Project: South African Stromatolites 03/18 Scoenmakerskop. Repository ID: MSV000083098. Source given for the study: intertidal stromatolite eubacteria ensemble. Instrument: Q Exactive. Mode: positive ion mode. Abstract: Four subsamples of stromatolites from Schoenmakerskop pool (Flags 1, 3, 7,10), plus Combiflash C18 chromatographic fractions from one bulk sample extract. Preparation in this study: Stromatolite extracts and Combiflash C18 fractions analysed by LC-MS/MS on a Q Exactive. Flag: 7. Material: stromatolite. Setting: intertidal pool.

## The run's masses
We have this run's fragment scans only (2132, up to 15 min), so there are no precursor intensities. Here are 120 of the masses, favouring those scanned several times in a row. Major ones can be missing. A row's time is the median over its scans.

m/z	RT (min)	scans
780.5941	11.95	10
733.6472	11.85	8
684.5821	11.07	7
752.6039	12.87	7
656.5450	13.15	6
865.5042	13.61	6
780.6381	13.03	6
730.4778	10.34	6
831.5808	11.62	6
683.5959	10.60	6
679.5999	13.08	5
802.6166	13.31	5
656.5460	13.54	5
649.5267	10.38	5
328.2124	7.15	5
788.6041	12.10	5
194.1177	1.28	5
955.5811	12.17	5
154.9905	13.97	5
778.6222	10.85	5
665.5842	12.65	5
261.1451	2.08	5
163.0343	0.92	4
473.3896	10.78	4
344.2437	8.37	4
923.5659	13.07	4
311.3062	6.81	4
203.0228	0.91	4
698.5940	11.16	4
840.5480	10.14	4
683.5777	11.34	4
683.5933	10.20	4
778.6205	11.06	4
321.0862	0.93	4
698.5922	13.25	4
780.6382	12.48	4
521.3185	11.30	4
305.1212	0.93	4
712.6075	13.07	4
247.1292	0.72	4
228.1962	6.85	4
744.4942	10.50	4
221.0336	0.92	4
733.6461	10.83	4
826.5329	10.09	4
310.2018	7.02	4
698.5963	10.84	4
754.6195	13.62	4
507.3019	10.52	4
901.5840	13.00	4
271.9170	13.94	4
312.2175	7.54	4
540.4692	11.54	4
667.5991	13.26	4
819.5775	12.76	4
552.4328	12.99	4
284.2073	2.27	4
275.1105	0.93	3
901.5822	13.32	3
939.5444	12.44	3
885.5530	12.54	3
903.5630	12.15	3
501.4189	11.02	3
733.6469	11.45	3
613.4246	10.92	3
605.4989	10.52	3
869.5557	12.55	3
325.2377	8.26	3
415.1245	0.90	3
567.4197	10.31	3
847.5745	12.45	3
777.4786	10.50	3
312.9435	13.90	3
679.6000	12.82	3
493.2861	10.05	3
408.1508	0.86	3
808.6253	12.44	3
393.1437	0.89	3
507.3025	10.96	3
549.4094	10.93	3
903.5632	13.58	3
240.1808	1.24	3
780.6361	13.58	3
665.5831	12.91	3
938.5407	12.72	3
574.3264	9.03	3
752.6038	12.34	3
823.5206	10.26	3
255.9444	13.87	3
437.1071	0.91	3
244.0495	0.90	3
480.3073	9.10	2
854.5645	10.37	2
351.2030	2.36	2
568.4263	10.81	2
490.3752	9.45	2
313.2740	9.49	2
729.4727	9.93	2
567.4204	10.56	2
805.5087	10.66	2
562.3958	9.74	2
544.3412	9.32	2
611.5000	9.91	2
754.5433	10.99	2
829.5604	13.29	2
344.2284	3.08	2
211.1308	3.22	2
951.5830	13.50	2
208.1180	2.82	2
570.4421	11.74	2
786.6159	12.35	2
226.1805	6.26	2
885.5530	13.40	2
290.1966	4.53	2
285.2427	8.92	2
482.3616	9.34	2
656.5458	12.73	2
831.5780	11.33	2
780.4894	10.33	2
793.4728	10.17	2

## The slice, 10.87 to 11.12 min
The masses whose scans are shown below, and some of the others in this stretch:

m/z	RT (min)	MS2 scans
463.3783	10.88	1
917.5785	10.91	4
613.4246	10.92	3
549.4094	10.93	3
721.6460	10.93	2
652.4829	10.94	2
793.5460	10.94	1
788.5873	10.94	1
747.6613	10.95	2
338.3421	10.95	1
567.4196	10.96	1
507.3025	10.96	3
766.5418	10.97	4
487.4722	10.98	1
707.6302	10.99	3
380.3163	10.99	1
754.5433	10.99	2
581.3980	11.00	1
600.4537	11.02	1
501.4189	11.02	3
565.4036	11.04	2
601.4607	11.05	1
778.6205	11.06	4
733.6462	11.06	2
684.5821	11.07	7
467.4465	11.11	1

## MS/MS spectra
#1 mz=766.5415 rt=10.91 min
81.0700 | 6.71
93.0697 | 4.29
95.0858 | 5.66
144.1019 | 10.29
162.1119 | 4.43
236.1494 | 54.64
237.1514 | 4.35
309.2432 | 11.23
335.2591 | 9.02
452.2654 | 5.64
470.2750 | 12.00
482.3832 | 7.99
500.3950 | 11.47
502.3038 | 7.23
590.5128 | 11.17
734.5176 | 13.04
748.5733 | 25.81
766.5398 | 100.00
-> Losses from the precursor: CH4O to 734.5176. Low-mass fragments fit 144.1019 C7H14NO2+, 95.0858 C7H11+, 93.0697 C7H9+, 81.0700 C6H9+.

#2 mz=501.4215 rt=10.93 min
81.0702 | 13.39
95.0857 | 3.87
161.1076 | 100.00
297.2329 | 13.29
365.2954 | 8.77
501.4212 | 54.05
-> Tentative formulas, best first: C35H53N2+ 0.65. If C35H53N2+: fragment formulas: 365.2954 C25H37N2+, 297.2329 C20H29N2+, 161.1076 C10H13N2+, 81.0702 C6H9+.

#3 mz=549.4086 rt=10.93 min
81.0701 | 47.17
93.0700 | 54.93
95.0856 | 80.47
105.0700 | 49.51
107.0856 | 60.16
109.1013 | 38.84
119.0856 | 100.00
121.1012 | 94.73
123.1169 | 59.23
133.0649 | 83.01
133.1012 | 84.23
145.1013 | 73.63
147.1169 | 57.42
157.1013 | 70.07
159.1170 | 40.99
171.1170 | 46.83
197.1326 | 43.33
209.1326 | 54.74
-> Ion formula probably C40H53O+. Class: Prenol lipids.
Peak assignments: 81.0701 = C6H9+ | 93.0700 = C7H9+ | 95.0856 = C7H11+ | 105.0700 = C8H9+ | 107.0856 = C8H11+ | 109.1013 = C8H13+ | 119.0856 = C9H11+ | 121.1012 = C9H13+ | 123.1169 = C9H15+ | 133.0649 = C9H9O+ | 133.1012 = C10H13+ | 145.1013 = C11H13+ | 147.1169 = C11H15+ | 157.1013 = C12H13+ | 159.1170 = C12H15+ | 171.1170 = C13H15+ | 197.1326 = C15H17+ | 209.1326 = C16H17+

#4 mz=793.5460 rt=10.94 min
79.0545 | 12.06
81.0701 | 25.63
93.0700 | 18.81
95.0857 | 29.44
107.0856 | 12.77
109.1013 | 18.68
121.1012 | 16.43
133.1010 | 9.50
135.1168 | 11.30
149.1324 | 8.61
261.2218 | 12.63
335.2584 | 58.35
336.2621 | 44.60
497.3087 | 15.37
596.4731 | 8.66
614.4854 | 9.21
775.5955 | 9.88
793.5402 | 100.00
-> Low-mass fragments fit 149.1324 C11H17+, 135.1168 C10H15+, 133.1010 C10H13+, 121.1012 C9H13+, 109.1013 C8H13+, 107.0856 C8H11+, 95.0857 C7H11+, 93.0700 C7H9+, 81.0701 C6H9+, 79.0545 C6H7+.

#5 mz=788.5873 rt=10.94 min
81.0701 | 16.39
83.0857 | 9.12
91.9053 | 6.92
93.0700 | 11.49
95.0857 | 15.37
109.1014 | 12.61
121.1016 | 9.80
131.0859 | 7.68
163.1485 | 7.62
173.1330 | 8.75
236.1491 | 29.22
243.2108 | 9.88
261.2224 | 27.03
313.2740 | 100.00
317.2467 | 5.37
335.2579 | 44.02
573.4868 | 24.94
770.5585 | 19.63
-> Low-mass fragments fit 173.1330 C13H17+, 163.1485 C12H19+, 131.0859 C10H11+, 121.1016 C9H13+, 109.1014 C8H13+, 95.0857 C7H11+, 93.0700 C7H9+, 83.0857 C6H11+, 81.0701 C6H9+.

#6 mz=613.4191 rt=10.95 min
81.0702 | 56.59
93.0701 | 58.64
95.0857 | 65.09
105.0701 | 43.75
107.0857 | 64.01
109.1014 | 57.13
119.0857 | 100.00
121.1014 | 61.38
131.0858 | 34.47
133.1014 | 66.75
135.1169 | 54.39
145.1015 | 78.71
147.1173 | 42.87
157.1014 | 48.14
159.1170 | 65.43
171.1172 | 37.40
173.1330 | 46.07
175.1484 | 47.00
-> Low-mass fragments fit 173.1330 C13H17+, 171.1172 C13H15+, 159.1170 C12H15+, 157.1014 C12H13+, 147.1173 C11H15+, 145.1015 C11H13+, 135.1169 C10H15+, 133.1014 C10H13+, 131.0858 C10H11+, 121.1014 C9H13+, 119.0857 C9H11+, 109.1014 C8H13+, 107.0857 C8H11+, 105.0701 C8H9+, 95.0857 C7H11+, 93.0701 C7H9+, 81.0702 C6H9+.

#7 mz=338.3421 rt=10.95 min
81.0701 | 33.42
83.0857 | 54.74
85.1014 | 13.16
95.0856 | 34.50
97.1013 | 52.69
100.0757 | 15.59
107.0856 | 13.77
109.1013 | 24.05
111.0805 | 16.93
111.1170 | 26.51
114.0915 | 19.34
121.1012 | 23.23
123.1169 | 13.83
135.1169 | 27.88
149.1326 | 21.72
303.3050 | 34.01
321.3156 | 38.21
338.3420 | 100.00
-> Likely formula C22H43NO ([M+H]+, ion C22H44NO+). Class: Fatty Acyls.
Peak assignments: 81.0701 = C6H9+ | 83.0857 = C6H11+ | 85.1014 = C6H13+ | 95.0856 = C7H11+ | 97.1013 = C7H13+ | 100.0757 = C5H10NO+ | 107.0856 = C8H11+ | 109.1013 = C8H13+ | 111.0805 = C7H11O+ | 111.1170 = C8H15+ | 114.0915 = C6H12NO+ | 121.1012 = C9H13+ | 123.1169 = C9H15+ | 135.1169 = C10H15+ | 149.1326 = C11H17+ | 303.3050 = C22H39+ (loss of H2O + NH3) | 321.3156 = C22H41O+ (loss of NH3) | 338.3420 = precursor

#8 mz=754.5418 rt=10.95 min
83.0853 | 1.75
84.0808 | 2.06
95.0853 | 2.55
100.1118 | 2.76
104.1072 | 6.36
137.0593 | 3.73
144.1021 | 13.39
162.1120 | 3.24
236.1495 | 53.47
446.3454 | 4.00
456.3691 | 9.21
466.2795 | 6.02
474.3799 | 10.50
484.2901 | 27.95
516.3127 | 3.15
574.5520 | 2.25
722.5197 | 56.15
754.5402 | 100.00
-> Low-mass fragments fit 144.1021 C7H14NO2+, 104.1072 C5H14NO+.

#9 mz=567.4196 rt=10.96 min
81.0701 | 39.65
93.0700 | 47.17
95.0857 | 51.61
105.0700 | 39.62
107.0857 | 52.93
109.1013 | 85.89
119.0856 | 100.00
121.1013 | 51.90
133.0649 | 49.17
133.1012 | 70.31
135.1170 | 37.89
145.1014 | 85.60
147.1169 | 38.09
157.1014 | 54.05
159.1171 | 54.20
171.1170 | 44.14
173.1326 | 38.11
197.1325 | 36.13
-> Composition C40H55O2+; not identified further. Class: Prenol lipids.
Peak assignments: 81.0701 = C6H9+ | 93.0700 = C7H9+ | 95.0857 = C7H11+ | 105.0700 = C8H9+ | 107.0857 = C8H11+ | 109.1013 = C8H13+ | 119.0856 = C9H11+ | 121.1013 = C9H13+ | 133.0649 = C9H9O+ | 133.1012 = C10H13+ | 135.1170 = C10H15+ | 145.1014 = C11H13+ | 147.1169 = C11H15+ | 157.1014 = C12H13+ | 159.1171 = C12H15+ | 171.1170 = C13H15+ | 173.1326 = C13H17+ | 197.1325 = C15H17+

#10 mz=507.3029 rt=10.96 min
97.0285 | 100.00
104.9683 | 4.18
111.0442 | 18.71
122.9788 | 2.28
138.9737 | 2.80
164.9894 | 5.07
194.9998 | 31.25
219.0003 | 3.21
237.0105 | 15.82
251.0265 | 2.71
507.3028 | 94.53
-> Low-mass fragments fit 111.0442 C6H7O2+, 97.0285 C5H5O2+.

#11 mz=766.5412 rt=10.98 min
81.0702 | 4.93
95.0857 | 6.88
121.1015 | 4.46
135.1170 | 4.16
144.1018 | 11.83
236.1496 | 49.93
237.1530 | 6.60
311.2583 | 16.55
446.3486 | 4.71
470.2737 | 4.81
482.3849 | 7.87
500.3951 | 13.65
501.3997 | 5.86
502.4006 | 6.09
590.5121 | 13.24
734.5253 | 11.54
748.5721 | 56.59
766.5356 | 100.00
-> Low-mass fragments fit 144.1018 C7H14NO2+, 135.1170 C10H15+, 121.1015 C9H13+, 95.0857 C7H11+, 81.0702 C6H9+.

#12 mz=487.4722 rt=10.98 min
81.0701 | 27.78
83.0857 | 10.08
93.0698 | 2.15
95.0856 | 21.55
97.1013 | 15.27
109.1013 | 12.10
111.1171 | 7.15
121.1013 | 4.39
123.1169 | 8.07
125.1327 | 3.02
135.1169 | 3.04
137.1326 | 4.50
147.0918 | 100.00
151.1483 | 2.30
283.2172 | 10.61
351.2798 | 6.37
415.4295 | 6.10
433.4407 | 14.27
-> Likely formula C30H62O4 ([M+H]+, ion C30H63O4+).

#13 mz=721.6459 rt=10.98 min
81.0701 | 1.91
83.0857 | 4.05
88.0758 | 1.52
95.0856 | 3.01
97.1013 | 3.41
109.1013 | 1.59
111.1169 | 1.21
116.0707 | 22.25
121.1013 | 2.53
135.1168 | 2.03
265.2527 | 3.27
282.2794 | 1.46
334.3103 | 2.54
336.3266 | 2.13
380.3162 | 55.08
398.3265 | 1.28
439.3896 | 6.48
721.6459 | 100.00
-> Tentative formulas, best first: C44H85N2O5+ 0.58. If C44H85N2O5+: fragments: 439.3896 C26H51N2O3+, 380.3162 C23H42NO3+, 334.3103 C22H40NO+, 265.2527 C18H33O+, 121.1013 C9H13+, 116.0707 C5H10NO2+, 97.1013 C7H13+, 95.0856 C7H11+, 83.0857 C6H11+.

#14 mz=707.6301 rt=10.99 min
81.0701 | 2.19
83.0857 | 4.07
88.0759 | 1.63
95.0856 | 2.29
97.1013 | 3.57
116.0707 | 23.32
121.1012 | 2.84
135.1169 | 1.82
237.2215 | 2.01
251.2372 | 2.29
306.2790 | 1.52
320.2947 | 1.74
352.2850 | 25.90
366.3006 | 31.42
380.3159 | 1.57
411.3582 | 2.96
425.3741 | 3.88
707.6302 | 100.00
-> Tentative formulas, best first: C43H83N2O5+ 0.65. If C43H83N2O5+: assigned product ions: 425.3741 C25H49N2O3+, 411.3582 C24H47N2O3+, 380.3159 C23H42NO3+, 366.3006 C22H40NO3+, 352.2850 C21H38NO3+, 320.2947 C21H38NO+, 306.2790 C20H36NO+, 251.2372 C17H31O+, 237.2215 C16H29O+, 135.1169 C10H15+, 121.1012 C9H13+, 116.0707 C5H10NO2+, 97.1013 C7H13+, 95.0856 C7H11+, 88.0759 C4H10NO+, 83.0857 C6H11+, 81.0701 C6H9+.

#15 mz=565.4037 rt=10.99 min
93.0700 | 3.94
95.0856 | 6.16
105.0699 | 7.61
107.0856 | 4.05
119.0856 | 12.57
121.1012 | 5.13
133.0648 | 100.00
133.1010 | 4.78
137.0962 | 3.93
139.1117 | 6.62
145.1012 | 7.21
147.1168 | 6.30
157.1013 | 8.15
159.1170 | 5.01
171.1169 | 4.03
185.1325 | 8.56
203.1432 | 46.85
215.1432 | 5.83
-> Putatively Canthaxanthin (Euglenanone) (C40H52O2, [M+H]+): CC(C=CC=C(C)C=CC1=C(C)C(=O)CCC1(C)C)=CC=CC=C(C)C=CC=C(C)C=CC1=C(C)C(=O)CCC1(C)C. Compound class: Prenol lipids.
Peak assignments: 93.0700 = C7H9+ | 95.0856 = C7H11+ | 105.0699 = C8H9+ | 107.0856 = C8H11+ | 119.0856 = C9H11+ | 121.1012 = C9H13+ | 133.0648 = C9H9O+ | 133.1010 = C10H13+ | 137.0962 = C9H13O+ from *C1=C(C)C(=O)CCC1(C)C | 139.1117 = C9H15O+ from *C1=C(C)C(=O)CCC1(C)C | 145.1012 = C11H13+ | 147.1168 = C11H15+ | 157.1013 = C12H13+ | 159.1170 = C12H15+ | 171.1169 = C13H15+ | 185.1325 = C14H17+ | 203.1432 = C14H19O+ from *C=C(C)C=CC1=C(C)C(=O)CCC1(C)C | 215.1432 = C15H19O+

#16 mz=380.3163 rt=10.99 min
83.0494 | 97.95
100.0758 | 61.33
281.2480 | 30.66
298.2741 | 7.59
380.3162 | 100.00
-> Composition C23H42NO3+; not identified further.
Peak assignments: 83.0494 = C5H7O+ | 100.0758 = C5H10NO+ | 281.2480 = C18H33O2+ (loss of C5H9NO) | 298.2741 = C18H36NO2+ (loss of C5H6O) | 380.3162 = precursor

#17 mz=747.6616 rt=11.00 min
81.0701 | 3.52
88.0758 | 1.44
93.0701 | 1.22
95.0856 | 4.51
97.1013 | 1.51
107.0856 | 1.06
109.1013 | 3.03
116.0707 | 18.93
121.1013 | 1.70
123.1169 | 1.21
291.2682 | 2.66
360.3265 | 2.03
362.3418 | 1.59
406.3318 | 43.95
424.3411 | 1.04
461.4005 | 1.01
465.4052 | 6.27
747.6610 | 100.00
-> Low-mass fragments fit 116.0707 C5H10NO2+, 109.1013 C8H13+, 95.0856 C7H11+, 81.0701 C6H9+. Tentative formulas, best first: C46H87N2O5+ 0.41.

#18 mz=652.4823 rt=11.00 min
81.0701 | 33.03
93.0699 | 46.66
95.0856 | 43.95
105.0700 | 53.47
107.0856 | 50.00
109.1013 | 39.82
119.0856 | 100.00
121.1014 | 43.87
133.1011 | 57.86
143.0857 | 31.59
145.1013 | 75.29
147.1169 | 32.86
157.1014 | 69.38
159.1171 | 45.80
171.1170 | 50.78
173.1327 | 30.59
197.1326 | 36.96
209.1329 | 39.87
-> Low-mass fragments fit 173.1327 C13H17+, 171.1170 C13H15+, 159.1171 C12H15+, 157.1014 C12H13+, 147.1169 C11H15+, 145.1013 C11H13+, 143.0857 C11H11+, 133.1011 C10H13+, 121.1014 C9H13+, 119.0856 C9H11+, 109.1013 C8H13+, 107.0856 C8H11+, 105.0700 C8H9+, 95.0856 C7H11+, 93.0699 C7H9+, 81.0701 C6H9+.

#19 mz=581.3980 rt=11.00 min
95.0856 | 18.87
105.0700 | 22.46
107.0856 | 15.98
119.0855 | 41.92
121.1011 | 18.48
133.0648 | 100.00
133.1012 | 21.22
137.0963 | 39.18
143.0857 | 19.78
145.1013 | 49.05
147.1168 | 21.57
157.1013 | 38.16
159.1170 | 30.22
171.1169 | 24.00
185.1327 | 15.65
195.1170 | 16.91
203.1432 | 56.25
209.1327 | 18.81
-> Likely formula C40H52O3 ([M+H]+, ion C40H53O3+). Class: Prenol lipids.
Peak assignments: 95.0856 = C7H11+ | 105.0700 = C8H9+ | 107.0856 = C8H11+ | 119.0855 = C9H11+ | 121.1011 = C9H13+ | 133.0648 = C9H9O+ | 133.1012 = C10H13+ | 137.0963 = C9H13O+ | 143.0857 = C11H11+ | 145.1013 = C11H13+ | 147.1168 = C11H15+ | 157.1013 = C12H13+ | 159.1170 = C12H15+ | 171.1169 = C13H15+ | 185.1327 = C14H17+ | 195.1170 = C15H15+ | 203.1432 = C14H19O+ | 209.1327 = C16H17+
Chance of each structure for C40H52O3 [M+H]+: Phoenicoxanthin, CC(C=CC=C(C)C=CC1=C(C)C(=O)CCC1(C)C)=CC=CC=C(C)C=CC=C(C)C=CC1=C(C)C(=O)C(O)CC1(C)C (15%) | other (85%)

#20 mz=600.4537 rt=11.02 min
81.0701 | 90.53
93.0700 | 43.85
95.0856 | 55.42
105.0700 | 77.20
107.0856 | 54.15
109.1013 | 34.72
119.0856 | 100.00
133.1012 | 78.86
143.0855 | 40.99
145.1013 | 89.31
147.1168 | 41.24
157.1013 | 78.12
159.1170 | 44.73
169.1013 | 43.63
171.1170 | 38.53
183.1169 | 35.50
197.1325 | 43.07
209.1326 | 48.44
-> Low-mass fragments fit 171.1170 C13H15+, 169.1013 C13H13+, 159.1170 C12H15+, 157.1013 C12H13+, 147.1168 C11H15+, 145.1013 C11H13+, 143.0855 C11H11+, 133.1012 C10H13+, 119.0856 C9H11+, 109.1013 C8H13+, 107.0856 C8H11+, 105.0700 C8H9+, 95.0856 C7H11+, 93.0700 C7H9+, 81.0701 C6H9+. Tentative formulas, best first: C37H63NO3P+ 0.12.

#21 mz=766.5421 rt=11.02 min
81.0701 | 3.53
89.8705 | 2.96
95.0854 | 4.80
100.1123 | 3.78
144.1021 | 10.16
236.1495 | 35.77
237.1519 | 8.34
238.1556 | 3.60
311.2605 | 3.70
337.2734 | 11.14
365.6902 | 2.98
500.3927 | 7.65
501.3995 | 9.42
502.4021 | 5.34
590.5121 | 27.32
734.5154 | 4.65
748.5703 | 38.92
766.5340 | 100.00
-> Losses from the precursor: CH4O to 734.5154, C6H8O6 to 590.5121. Low-mass fragments fit 144.1021 C7H14NO2+, 100.1123 C6H14N+, 95.0854 C7H11+, 81.0701 C6H9+.

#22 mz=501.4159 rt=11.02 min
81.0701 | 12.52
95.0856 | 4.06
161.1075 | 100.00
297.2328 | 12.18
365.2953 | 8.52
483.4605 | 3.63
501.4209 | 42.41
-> Low-mass fragments fit 161.1075 C10H13N2+, 81.0701 C6H9+. Tentative formulas, best first: C30H53N4O2+ 0.10.

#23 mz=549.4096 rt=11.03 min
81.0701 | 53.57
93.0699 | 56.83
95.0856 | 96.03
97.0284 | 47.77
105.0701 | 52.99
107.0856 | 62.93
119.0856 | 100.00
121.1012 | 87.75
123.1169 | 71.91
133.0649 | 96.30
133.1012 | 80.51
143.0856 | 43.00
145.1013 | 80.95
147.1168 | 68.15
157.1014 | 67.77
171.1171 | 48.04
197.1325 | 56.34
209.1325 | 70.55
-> Ion formula probably C40H53O+. Class: Prenol lipids.
Peak assignments: 81.0701 = C6H9+ | 93.0699 = C7H9+ | 95.0856 = C7H11+ | 105.0701 = C8H9+ | 107.0856 = C8H11+ | 119.0856 = C9H11+ | 121.1012 = C9H13+ | 123.1169 = C9H15+ | 133.0649 = C9H9O+ | 133.1012 = C10H13+ | 143.0856 = C11H11+ | 145.1013 = C11H13+ | 147.1168 = C11H15+ | 157.1014 = C12H13+ | 171.1171 = C13H15+ | 197.1325 = C15H17+ | 209.1325 = C16H17+

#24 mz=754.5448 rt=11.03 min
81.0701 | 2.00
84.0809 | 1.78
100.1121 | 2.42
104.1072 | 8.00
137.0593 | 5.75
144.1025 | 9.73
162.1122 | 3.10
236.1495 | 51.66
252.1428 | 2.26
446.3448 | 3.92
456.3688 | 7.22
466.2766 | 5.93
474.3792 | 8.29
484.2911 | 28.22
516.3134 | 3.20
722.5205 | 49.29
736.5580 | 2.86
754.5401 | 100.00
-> Losses from the precursor: CH4O to 722.5205. Low-mass fragments fit 144.1025 C7H14NO2+, 104.1072 C5H14NO+.

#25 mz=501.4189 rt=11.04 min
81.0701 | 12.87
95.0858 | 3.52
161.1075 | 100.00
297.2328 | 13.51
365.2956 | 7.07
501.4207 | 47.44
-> Low-mass fragments fit 161.1075 C10H13N2+, 81.0701 C6H9+. Tentative formulas, best first: C35H53N2+ 0.20.

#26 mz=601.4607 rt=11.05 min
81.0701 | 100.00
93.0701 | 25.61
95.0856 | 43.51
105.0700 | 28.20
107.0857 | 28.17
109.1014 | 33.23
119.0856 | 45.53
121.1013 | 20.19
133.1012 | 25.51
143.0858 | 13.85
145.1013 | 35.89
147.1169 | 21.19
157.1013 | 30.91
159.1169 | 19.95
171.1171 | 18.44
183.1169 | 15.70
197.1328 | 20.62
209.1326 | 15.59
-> Low-mass fragments fit 171.1171 C13H15+, 159.1169 C12H15+, 157.1013 C12H13+, 147.1169 C11H15+, 145.1013 C11H13+, 143.0858 C11H11+, 133.1012 C10H13+, 121.1013 C9H13+, 119.0856 C9H11+, 109.1014 C8H13+, 107.0857 C8H11+, 105.0700 C8H9+, 95.0856 C7H11+, 93.0701 C7H9+, 81.0701 C6H9+. Tentative formulas, best first: C41H61O3+ 0.40; C34H66O6P+ 0.24.

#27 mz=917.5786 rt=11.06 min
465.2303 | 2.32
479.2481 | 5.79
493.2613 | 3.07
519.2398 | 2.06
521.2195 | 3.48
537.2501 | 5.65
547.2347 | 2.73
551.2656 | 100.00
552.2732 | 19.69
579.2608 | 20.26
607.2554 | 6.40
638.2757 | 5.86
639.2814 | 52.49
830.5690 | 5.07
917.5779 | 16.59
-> Ion formula probably C56H77N4O7+.
Peak assignments: 479.2481 = C35H31N2+ | 537.2501 = C32H33N4O4+ | 551.2656 = C33H35N4O4+ | 579.2608 = C34H35N4O5+ | 607.2554 = C35H35N4O6+ | 639.2814 = C36H39N4O7+ | 917.5779 = precursor
Chance of each structure for C56H76N4O7 [M+H]+: C=Cc1c(C)c2cc3nc(c4c5nc(cc6[nH]c(cc1[nH]2)c(C)c6CC)C(C)=C5C(=O)OC4(OC)C(=O)OC)C(CCC(=O)OCC=C(C)CCCC(C)CCCC(C)CCCC(C)C)C3C (9%) | C=Cc1c2[nH]c(c1C)C=C1N=C(C(=C(O)C(=O)OC)C3=NC(=CC4=NC(=C2)C(C)=C4CC)C(C)=C3C(=O)OC)C(CCC(=O)OCC=C(C)CCCC(C)CCCC(C)CCCC(C)C)C1C (6%) | other (85%)

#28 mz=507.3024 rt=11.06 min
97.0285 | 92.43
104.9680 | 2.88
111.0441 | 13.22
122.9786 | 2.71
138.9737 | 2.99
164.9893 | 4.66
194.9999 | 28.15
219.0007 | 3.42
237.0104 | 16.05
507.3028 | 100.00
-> Low-mass fragments fit 111.0441 C6H7O2+, 97.0285 C5H5O2+.

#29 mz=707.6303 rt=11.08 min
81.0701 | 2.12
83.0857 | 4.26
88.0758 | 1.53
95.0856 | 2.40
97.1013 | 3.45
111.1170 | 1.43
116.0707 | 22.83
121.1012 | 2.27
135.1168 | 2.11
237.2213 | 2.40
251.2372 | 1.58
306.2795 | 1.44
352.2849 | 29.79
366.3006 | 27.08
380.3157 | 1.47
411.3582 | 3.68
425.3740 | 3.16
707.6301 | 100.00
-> Tentative formulas, best first: C43H83N2O5+ 0.63. If C43H83N2O5+: peaks explained: 425.3740 C25H49N2O3+, 411.3582 C24H47N2O3+, 380.3157 C23H42NO3+, 366.3006 C22H40NO3+, 352.2849 C21H38NO3+, 306.2795 C20H36NO+, 251.2372 C17H31O+, 237.2213 C16H29O+, 135.1168 C10H15+, 121.1012 C9H13+, 116.0707 C5H10NO2+, 111.1170 C8H15+, 97.1013 C7H13+, 95.0856 C7H11+, 88.0758 C4H10NO+, 83.0857 C6H11+, 81.0701 C6H9+.

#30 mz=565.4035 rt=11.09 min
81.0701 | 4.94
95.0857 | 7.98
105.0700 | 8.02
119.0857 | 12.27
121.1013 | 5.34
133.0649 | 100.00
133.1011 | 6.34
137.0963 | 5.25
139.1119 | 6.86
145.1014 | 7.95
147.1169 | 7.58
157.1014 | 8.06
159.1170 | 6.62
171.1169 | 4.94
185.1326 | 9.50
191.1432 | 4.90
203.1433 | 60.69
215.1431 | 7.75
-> [M+H]+ of Canthaxanthin (Euglenanone) (C40H52O2); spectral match. CC1=C(C=CC(C)=CC=CC(C)=CC=CC=C(C)C=CC=C(C)C=CC2=C(C)C(=O)CCC2(C)C)C(C)(C)CCC1=O. Belongs to Lipids and lipid-like molecules > Prenol lipids.
Peak assignments: 81.0701 = C6H9+ | 95.0857 = C7H11+ | 105.0700 = C8H9+ | 119.0857 = C9H11+ | 121.1013 = C9H13+ | 133.0649 = C9H9O+ | 133.1011 = C10H13+ | 137.0963 = C9H13O+ from *C1=C(C)C(=O)CCC1(C)C | 139.1119 = C9H15O+ from *C1=C(C)C(=O)CCC1(C)C | 145.1014 = C11H13+ | 147.1169 = C11H15+ | 157.1014 = C12H13+ | 159.1170 = C12H15+ | 171.1169 = C13H15+ | 185.1326 = C14H17+ | 191.1432 = C13H19O+ | 203.1433 = C14H19O+ from *C=C(C)C=CC1=C(C)C(=O)CCC1(C)C | 215.1431 = C15H19O+

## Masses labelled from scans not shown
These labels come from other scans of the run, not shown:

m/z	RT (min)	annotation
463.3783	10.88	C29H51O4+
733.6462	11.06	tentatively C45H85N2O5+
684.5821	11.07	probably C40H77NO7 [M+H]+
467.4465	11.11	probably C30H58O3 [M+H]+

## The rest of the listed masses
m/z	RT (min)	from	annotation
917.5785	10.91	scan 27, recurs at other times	tentatively C56H77N4O7+ (perhaps background, or a peak's tail)
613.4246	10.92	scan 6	not assigned
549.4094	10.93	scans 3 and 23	tentatively C40H53O+
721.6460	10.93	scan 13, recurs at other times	not assigned (perhaps background, or a peak's tail)
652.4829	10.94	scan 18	not assigned
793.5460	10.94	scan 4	not assigned
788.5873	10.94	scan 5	not assigned
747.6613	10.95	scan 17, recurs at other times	not assigned (perhaps background, or a peak's tail)
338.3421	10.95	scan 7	probably C22H43NO [M+H]+
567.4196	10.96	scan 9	C40H55O2+
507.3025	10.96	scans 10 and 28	not assigned
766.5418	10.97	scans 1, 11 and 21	not assigned
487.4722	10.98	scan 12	probably C30H62O4 [M+H]+
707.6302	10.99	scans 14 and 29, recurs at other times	not assigned (perhaps background, or a peak's tail)
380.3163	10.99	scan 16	C23H42NO3+
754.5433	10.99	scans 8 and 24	not assigned
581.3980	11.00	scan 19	probably C40H52O3 [M+H]+
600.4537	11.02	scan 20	not assigned
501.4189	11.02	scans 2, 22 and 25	not assigned
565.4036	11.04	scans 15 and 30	putatively Canthaxanthin (Euglenanone), C40H52O2 [M+H]+
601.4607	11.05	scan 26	not assigned
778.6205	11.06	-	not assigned